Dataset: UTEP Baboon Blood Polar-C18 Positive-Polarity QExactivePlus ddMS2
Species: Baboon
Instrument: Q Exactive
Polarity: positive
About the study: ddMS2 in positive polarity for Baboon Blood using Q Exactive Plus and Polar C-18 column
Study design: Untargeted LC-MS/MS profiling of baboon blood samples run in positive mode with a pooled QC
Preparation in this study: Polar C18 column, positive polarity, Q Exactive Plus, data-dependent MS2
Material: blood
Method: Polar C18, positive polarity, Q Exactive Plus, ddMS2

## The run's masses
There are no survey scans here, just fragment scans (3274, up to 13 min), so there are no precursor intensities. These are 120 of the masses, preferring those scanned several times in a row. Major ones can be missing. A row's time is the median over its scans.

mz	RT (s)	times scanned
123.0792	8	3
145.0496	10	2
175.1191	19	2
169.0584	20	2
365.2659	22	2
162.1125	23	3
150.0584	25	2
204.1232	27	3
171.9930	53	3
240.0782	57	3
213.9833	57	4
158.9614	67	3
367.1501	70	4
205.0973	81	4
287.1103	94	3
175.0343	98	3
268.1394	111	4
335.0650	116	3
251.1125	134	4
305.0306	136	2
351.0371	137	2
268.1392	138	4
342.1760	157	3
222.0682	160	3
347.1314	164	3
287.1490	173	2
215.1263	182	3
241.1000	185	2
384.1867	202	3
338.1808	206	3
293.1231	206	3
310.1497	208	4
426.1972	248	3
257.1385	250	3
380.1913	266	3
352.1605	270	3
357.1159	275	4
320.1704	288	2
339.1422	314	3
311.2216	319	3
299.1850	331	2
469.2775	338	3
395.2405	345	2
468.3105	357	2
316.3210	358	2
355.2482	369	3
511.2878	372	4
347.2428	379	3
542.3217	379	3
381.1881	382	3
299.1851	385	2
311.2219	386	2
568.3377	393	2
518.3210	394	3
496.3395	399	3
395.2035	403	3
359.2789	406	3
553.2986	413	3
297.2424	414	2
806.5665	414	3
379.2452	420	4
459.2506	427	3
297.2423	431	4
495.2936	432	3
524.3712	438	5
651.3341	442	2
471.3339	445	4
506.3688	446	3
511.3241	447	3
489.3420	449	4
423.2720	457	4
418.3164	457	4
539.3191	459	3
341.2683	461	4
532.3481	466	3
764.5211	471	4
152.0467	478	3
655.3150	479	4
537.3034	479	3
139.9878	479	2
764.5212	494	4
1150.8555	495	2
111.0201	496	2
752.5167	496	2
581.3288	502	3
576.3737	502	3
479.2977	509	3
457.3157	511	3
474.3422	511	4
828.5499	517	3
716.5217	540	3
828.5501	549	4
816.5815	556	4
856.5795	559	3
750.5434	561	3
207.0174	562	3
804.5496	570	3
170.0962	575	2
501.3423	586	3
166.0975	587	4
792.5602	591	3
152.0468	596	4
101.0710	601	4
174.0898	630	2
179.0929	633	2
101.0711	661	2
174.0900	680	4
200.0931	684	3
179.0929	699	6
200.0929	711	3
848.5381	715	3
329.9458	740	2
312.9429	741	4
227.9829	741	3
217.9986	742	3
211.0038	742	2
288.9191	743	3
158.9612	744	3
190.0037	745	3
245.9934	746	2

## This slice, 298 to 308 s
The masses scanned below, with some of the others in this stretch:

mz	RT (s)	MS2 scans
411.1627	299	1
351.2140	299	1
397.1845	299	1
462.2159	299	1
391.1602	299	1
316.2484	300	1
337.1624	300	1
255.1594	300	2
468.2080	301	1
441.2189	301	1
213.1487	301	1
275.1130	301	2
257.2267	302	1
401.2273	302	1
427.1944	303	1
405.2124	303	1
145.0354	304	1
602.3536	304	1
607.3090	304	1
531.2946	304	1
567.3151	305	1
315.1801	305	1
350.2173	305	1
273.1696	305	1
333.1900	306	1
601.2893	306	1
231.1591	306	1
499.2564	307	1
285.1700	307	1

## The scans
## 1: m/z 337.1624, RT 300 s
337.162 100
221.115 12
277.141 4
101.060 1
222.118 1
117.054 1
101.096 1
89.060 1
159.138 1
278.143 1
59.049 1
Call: Ion formula probably C16H26NaO6+. Confidence 0.62.
Peaks: 59.049 C3H7O+; 89.060 C4H9O2+; 101.060 C5H9O2+; 101.096 C6H13O+; 117.054 C5H9O3+; 159.138 C9H19O2+ (C7H7NaO4 lost); 221.115 C11H18NaO3+ (C5H8O3 lost); 277.141 C14H22NaO4+ (C2H4O2 lost); 337.162 precursor

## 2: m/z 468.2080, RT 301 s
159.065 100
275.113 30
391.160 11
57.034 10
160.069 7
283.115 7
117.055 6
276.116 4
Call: Likely formula C19H30O12 ([M+NH4]+, ion C19H34NO12+). Confidence 0.88. Likely class: Carboxylic acids and derivatives. Another ion of the same compound would help confirm this.
Peaks: 57.034 C3H5O+; 117.055 C5H9O3+; 159.065 C7H11O4+; 275.113 C12H19O7+ (C7H15NO5 lost); 391.160 C17H27O10+ (C2H7NO2 lost)

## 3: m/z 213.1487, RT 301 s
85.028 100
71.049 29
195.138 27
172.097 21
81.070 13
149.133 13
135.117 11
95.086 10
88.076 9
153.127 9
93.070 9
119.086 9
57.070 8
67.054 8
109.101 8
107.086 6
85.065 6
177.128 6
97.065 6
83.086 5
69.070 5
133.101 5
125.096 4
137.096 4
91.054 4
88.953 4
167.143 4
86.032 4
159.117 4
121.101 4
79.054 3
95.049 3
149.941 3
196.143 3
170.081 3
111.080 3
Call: Ion formula C12H21O3+; adduct and structure open. Confidence 1.00.
Peaks: 57.070 C4H9+ (C8H12O3 lost); 67.054 C5H7+ (C7H14O3 lost); 69.070 C5H9+ (C7H12O3 lost); 71.049 C4H7O+ (C8H14O2 lost); 81.070 C6H9+ (C6H12O3 lost); 83.086 C6H11+ (C6H10O3 lost); 85.028 C4H5O2+ (C8H16O lost); 85.065 C5H9O+ (C7H12O2 lost); 91.054 C7H7+; 93.070 C7H9+ (C5H12O3 lost); 95.086 C7H11+ (C5H10O3 lost); 97.065 C6H9O+ (C6H12O2 lost); 107.086 C8H11+ (C4H10O3 lost); 109.101 C8H13+ (C4H8O3 lost); 119.086 C9H11+; 125.096 C8H13O+ (C4H8O2 lost); 133.101 C10H13+; 135.117 C10H15+ (C2H6O3 lost); 137.096 C9H13O+ (C3H8O2 lost); 149.133 C11H17+ (CH2O2 + H2O lost); 153.127 C10H17O+ (C2H4O2 lost); 167.143 C11H19O+ (CH2O2 lost); 177.128 C12H17O+ (2 H2O lost); 195.138 C12H19O2+ (H2O lost)

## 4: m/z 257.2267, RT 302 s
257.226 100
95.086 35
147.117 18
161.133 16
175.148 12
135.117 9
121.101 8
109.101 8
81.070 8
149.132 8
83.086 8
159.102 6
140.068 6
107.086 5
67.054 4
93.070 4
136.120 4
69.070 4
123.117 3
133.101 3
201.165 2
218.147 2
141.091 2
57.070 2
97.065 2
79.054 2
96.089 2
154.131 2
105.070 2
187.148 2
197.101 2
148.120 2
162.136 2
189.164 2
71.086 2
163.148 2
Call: Ion formula C19H29+; adduct and structure open. Confidence 1.00.
Ranked candidates: Androstane-3,17-diol, CC12CCC3C(CCC4CC(O)CCC43C)C1CCC2O as [M+H-2H2O]+: 0.16; CC12CCCC1C1CC=C3CC(O)CCC3(C)C1CC2 as [M+H-H2O]+: 0.09; CC12CCCC=C1CCC1C2CCC2(C)C(O)CCC12 as [M+H-H2O]+: 0.09; none of these: 0.66
Peaks: 57.070 C4H9+; 67.054 C5H7+ (C14H22 lost); 69.070 C5H9+ (C14H20 lost); 71.086 C5H11+ (C14H18 lost); 79.054 C6H7+ (C13H22 lost); 81.070 C6H9+ (C13H20 lost); 83.086 C6H11+ (C13H18 lost); 93.070 C7H9+ (C12H20 lost); 95.086 C7H11+ (C12H18 lost); 105.070 C8H9+ (C11H20 lost); 107.086 C8H11+ (C11H18 lost); 109.101 C8H13+ (C11H16 lost); 121.101 C9H13+ (C10H16 lost); 123.117 C9H15+ (C10H14 lost); 133.101 C10H13+ (C9H16 lost); 135.117 C10H15+ (C9H14 lost); 147.117 C11H15+ (C8H14 lost); 149.132 C11H17+ (C8H12 lost); 161.133 C12H17+ (C7H12 lost); 163.148 C12H19+ (C7H10 lost); 175.148 C13H19+ (C6H10 lost); 187.148 C14H19+ (C5H10 lost); 189.164 C14H21+ (C5H8 lost); 201.165 C15H21+ (C4H8 lost); 257.226 precursor

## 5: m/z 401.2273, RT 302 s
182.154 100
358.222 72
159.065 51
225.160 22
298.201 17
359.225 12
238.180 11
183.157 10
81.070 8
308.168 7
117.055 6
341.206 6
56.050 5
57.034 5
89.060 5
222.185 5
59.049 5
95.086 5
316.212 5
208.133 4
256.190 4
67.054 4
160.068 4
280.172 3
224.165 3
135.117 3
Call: Precursor loses HNCO to 358.222. Small ions: 159.065 C7H11O4+, 117.055 C5H9O3+, 89.060 C4H9O2+, 81.070 C6H9+, 57.034 C3H5O+, 56.050 C3H6N+. Formula candidates: C19H33N2O7+ 0.12.

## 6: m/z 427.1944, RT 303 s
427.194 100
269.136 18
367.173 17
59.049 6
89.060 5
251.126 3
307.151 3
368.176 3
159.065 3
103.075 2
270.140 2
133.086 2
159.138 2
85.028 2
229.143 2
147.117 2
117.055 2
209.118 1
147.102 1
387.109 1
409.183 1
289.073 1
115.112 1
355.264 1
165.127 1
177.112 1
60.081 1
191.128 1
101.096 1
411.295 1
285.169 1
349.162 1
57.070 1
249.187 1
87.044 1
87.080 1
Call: Ion formula probably C19H32NaO9+.
Peaks: 59.049 C3H7O+; 85.028 C4H5O2+; 89.060 C4H9O2+; 103.075 C5H11O2+; 115.112 C7H15O+; 117.055 C5H9O3+; 133.086 C6H13O3+; 147.102 C7H15O3+; 147.117 C11H15+; 159.065 C7H11O4+; 159.138 C9H19O2+; 165.127 C11H17O+; 177.112 C8H17O4+; 191.128 C9H19O4+; 209.118 C12H17O3+; 229.143 C12H21O4+ (C7H11NaO5 lost); 251.126 C12H20NaO4+ (C7H12O5 lost); 269.136 C12H22NaO5+ (C7H10O4 lost); 307.151 C15H24NaO5+ (C4H8O4 lost); 367.173 C17H28NaO7+ (C2H4O2 lost); 409.183 C19H30NaO8+ (H2O lost); 427.194 precursor

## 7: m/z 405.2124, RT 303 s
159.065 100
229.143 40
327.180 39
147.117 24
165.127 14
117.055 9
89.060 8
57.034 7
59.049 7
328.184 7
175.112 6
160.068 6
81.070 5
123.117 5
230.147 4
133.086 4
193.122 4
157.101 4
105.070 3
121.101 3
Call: Ion formula probably C19H33O9+.
Peaks: 57.034 C3H5O+; 59.049 C3H7O+; 81.070 C6H9+; 89.060 C4H9O2+; 117.055 C5H9O3+; 123.117 C9H15+; 133.086 C6H13O3+; 147.117 C11H15+; 159.065 C7H11O4+; 165.127 C11H17O+; 175.112 C12H15O+; 193.122 C12H17O2+; 229.143 C12H21O4+ (C7H12O5 lost); 327.180 C17H27O6+ (C2H6O3 lost)

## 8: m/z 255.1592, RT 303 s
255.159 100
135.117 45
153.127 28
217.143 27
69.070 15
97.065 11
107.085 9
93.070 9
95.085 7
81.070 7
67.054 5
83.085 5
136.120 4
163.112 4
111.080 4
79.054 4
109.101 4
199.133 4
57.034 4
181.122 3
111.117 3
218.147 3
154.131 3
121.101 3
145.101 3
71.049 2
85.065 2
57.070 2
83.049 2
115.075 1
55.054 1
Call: Ion formula C14H23O4+; adduct and structure open. Confidence 0.97.
Peaks: 57.034 C3H5O+ (C11H18O3 lost); 67.054 C5H7+ (C9H16O4 lost); 69.070 C5H9+ (C9H14O4 lost); 71.049 C4H7O+ (C10H16O3 lost); 79.054 C6H7+ (C8H16O4 lost); 81.070 C6H9+ (C8H14O4 lost); 83.085 C6H11+ (C8H12O4 lost); 85.065 C5H9O+ (C9H14O3 lost); 93.070 C7H9+ (C7H14O4 lost); 95.085 C7H11+ (C7H12O4 lost); 97.065 C6H9O+ (C8H14O3 lost); 107.085 C8H11+ (C6H12O4 lost); 109.101 C8H13+ (C6H10O4 lost); 111.080 C7H11O+ (C7H12O3 lost); 111.117 C8H15+ (C6H8O4 lost); 121.101 C9H13+ (C5H10O4 lost); 135.117 C10H15+ (C4H8O4 lost); 145.101 C11H13+; 153.127 C10H17O+ (C4H6O3 lost); 163.112 C11H15O+ (C3H8O3 lost); 181.122 C11H17O2+ (C3H6O2 lost); 199.133 C11H19O3+ (C3H4O lost); 217.143 C11H21O4+ (C3H2 lost); 255.159 precursor

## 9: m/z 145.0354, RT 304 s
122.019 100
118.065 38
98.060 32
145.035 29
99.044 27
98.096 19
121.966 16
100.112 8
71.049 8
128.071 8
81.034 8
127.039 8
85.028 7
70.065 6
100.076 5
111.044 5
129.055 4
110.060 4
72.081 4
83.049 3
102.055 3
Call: Small ions: 99.044 C5H7O2+, 85.028 C4H5O2+, 81.034 C5H5O+, 71.049 C4H7O+.

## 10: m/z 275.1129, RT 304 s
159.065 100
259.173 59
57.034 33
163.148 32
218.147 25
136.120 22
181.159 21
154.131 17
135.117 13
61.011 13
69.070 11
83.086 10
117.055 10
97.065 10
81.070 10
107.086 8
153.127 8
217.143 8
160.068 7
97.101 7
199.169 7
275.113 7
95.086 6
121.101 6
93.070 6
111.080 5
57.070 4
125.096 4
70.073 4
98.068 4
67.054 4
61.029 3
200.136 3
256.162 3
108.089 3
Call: Ion formula probably C12H19O7+. This scan alone may not settle the call.

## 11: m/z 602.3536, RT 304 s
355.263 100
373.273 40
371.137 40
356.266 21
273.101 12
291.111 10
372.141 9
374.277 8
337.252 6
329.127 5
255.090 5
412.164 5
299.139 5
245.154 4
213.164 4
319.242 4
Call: Likely formula C30H48O11 ([M+NH4]+, ion C30H52NO11+). Some main peaks are unassigned, so the spectrum may be mixed.

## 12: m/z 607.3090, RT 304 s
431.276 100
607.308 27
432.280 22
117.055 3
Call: Appears at about the same time as scan 11, and together they fit one molecule, C30H48O11, as [M+NH4]+ there and [M+Na]+ here. So this ion is probably C30H48NaO11+.
Ranked candidates for C30H48O11 [M+Na]+: choloyl-24-O-(beta-glucuronate), CC(CCC(=O)OC1OC(C(=O)O)C(O)C(O)C1O)C1CCC2C3C(O)CC4CC(O)CCC4(C)C3CC(O)C12C: 0.07; Cholic acid glucuronide, CC(CCC(=O)O)C1CCC2C3C(O)CC4CC(OC5OC(C(=O)O)C(O)C(O)C5O)CCC4(C)C3CC(O)C12C: 0.04; none of these: 0.89
Peaks: 431.276 C24H40NaO5+ (C6H8O6 lost); 607.308 precursor

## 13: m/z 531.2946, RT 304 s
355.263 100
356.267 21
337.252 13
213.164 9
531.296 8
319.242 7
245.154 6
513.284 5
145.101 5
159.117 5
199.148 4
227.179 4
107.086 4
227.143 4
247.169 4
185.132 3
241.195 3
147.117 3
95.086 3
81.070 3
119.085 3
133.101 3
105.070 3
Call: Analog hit: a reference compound | CC(CCC(=O)O)C1CCC2C3CCC4CC(OC5OC(C(=O)O)C(O)C(O)C5O)CCC4(C)C3CC(O)C12C | [M+H-2H2O]+ | delta -2.0157 | -H2. That gives C30H43O8+. The formula is firmer than the structure.
Peaks: 105.070 C8H9+; 107.086 C8H11+; 119.085 C9H11+; 133.101 C10H13+; 145.101 C11H13+; 147.117 C11H15+; 159.117 C12H15+; 185.132 C14H17+; 199.148 C15H19+; 213.164 C16H21+; 227.143 C16H19O+; 227.179 C17H23+; 241.195 C18H25+; 245.154 C16H21O2+; 247.169 C16H23O2+; 319.242 C24H31+; 337.252 C24H33O+ (C6H10O7 lost); 355.263 C24H35O2+ (C6H8O6 lost); 513.284 C30H41O7+ (H2O lost); 531.296 precursor

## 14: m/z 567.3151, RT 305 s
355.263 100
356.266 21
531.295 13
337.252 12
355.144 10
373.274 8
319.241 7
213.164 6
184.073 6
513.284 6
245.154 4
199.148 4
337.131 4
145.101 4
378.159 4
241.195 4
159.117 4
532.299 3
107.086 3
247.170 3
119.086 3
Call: Ion formula C30H47O10+; adduct and structure open. Confidence 1.00. Likely class: Steroids and steroid derivatives.
Peaks: 199.148 C15H19+; 213.164 C16H21+; 245.154 C16H21O2+; 337.252 C24H33O+; 355.263 C24H35O2+; 373.274 C24H37O3+ (C6H10O7 lost); 513.284 C30H41O7+ (3 H2O lost); 531.295 C30H43O8+ (2 H2O lost)

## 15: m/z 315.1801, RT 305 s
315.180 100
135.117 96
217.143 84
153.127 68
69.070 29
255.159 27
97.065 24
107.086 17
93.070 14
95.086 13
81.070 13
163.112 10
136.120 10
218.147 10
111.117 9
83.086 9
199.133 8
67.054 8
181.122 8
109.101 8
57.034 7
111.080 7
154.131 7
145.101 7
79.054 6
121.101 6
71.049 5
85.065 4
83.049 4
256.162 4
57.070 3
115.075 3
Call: Ion formula C16H27O6+; adduct and structure open. Confidence 0.97.
Peaks: 57.034 C3H5O+; 67.054 C5H7+; 69.070 C5H9+; 71.049 C4H7O+; 79.054 C6H7+; 81.070 C6H9+; 83.049 C5H7O+; 83.086 C6H11+; 85.065 C5H9O+; 93.070 C7H9+; 95.086 C7H11+; 97.065 C6H9O+; 107.086 C8H11+; 109.101 C8H13+; 111.080 C7H11O+; 111.117 C8H15+; 121.101 C9H13+ (C7H14O6 lost); 135.117 C10H15+ (C6H12O6 lost); 145.101 C11H13+; 153.127 C10H17O+ (C6H10O5 lost); 163.112 C11H15O+ (C5H12O5 lost); 181.122 C11H17O2+ (C5H10O4 lost); 199.133 C11H19O3+ (C5H8O3 lost); 217.143 C11H21O4+ (C5H6O2 lost); 255.159 C14H23O4+ (C2H4O2 lost); 315.180 precursor

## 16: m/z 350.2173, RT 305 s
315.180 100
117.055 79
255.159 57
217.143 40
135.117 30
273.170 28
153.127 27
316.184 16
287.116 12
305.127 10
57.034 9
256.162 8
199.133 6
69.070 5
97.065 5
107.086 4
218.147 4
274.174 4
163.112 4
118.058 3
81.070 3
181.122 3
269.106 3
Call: Ion formula probably C16H32NO7+.
Peaks: 57.034 C3H5O+; 69.070 C5H9+; 97.065 C6H9O+; 107.086 C8H11+; 117.055 C5H9O3+; 135.117 C10H15+; 153.127 C10H17O+ (C6H15NO6 lost); 199.133 C11H19O3+ (C5H13NO4 lost); 217.143 C11H21O4+ (C5H11NO3 lost); 255.159 C14H23O4+; 273.170 C14H25O5+ (C2H7NO2 lost); 315.180 C16H27O6+ (H2O + NH3 lost)

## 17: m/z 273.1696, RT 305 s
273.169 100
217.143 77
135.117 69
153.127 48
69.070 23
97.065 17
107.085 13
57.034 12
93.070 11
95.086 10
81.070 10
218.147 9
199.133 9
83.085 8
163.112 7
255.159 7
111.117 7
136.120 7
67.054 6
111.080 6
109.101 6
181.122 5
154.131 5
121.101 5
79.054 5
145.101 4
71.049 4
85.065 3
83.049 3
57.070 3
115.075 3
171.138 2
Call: Ion formula C14H25O5+; adduct and structure open. Confidence 0.99.
Peaks: 57.034 C3H5O+; 67.054 C5H7+; 69.070 C5H9+; 71.049 C4H7O+; 79.054 C6H7+ (C8H18O5 lost); 81.070 C6H9+ (C8H16O5 lost); 83.085 C6H11+ (C8H14O5 lost); 85.065 C5H9O+ (C9H16O4 lost); 93.070 C7H9+ (C7H16O5 lost); 95.086 C7H11+ (C7H14O5 lost); 97.065 C6H9O+ (C8H16O4 lost); 107.085 C8H11+ (C6H14O5 lost); 109.101 C8H13+ (C6H12O5 lost); 111.080 C7H11O+ (C7H14O4 lost); 111.117 C8H15+ (C6H10O5 lost); 121.101 C9H13+ (C5H12O5 lost); 135.117 C10H15+ (C4H10O5 lost); 145.101 C11H13+; 153.127 C10H17O+ (C4H8O4 lost); 163.112 C11H15O+; 181.122 C11H17O2+ (C3H8O3 lost); 199.133 C11H19O3+ (C3H6O2 lost); 217.143 C11H21O4+ (C3H4O lost); 255.159 C14H23O4+ (H2O lost); 273.169 precursor

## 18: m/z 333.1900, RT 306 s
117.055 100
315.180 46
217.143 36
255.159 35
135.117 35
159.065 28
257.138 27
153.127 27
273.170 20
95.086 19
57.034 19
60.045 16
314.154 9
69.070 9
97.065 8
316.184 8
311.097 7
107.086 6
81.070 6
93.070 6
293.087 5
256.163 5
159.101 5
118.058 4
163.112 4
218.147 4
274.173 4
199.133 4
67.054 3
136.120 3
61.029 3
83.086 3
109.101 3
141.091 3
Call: Ion formula probably C16H29O7+. Confidence 0.81.
Peaks: 57.034 C3H5O+; 69.070 C5H9+; 81.070 C6H9+; 93.070 C7H9+; 95.086 C7H11+; 97.065 C6H9O+; 107.086 C8H11+; 117.055 C5H9O3+; 135.117 C10H15+ (C6H14O7 lost); 153.127 C10H17O+ (C6H12O6 lost); 159.065 C7H11O4+ (C9H18O3 lost); 159.101 C8H15O3+ (C8H14O4 lost); 163.112 C11H15O+; 217.143 C11H21O4+ (C5H8O3 lost); 255.159 C14H23O4+ (C2H6O3 lost); 257.138 C13H21O5+ (C3H8O2 lost); 273.170 C14H25O5+ (C2H4O2 lost); 315.180 C16H27O6+ (H2O lost)

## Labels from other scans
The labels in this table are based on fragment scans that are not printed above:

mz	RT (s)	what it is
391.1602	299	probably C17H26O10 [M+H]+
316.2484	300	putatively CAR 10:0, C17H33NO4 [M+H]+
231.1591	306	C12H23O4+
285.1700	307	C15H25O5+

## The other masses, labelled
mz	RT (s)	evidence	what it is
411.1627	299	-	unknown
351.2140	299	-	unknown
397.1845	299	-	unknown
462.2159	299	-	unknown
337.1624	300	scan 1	tentatively C16H26NaO6+
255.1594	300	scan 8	C14H23O4+
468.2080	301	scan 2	probably C19H30O12 [M+NH4]+
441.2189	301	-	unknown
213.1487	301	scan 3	C12H21O3+
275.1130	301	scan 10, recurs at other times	tentatively C12H19O7+ (perhaps background, or a peak's tail)
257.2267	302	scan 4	C19H29+
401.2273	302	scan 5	unknown
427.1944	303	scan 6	tentatively C19H32NaO9+
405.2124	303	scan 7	tentatively C19H33O9+
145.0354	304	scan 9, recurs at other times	unknown (perhaps background, or a peak's tail)
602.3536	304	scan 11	probably C30H48O11 [M+NH4]+ (the spectrum may be mixed)
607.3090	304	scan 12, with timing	probably [M+Na]+ of the molecule that gives 602.3536 (C30H48O11)
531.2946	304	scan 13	C30H43O8+
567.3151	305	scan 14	C30H47O10+
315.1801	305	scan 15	C16H27O6+
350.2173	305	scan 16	tentatively C16H32NO7+
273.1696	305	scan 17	C14H25O5+
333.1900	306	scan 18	tentatively C16H29O7+
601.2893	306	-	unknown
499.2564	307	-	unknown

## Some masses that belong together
- At 304 s, 2 masses probably come from one molecule, C30H48O11: 602.3536 [M+NH4]+ and 607.3090 [M+Na]+.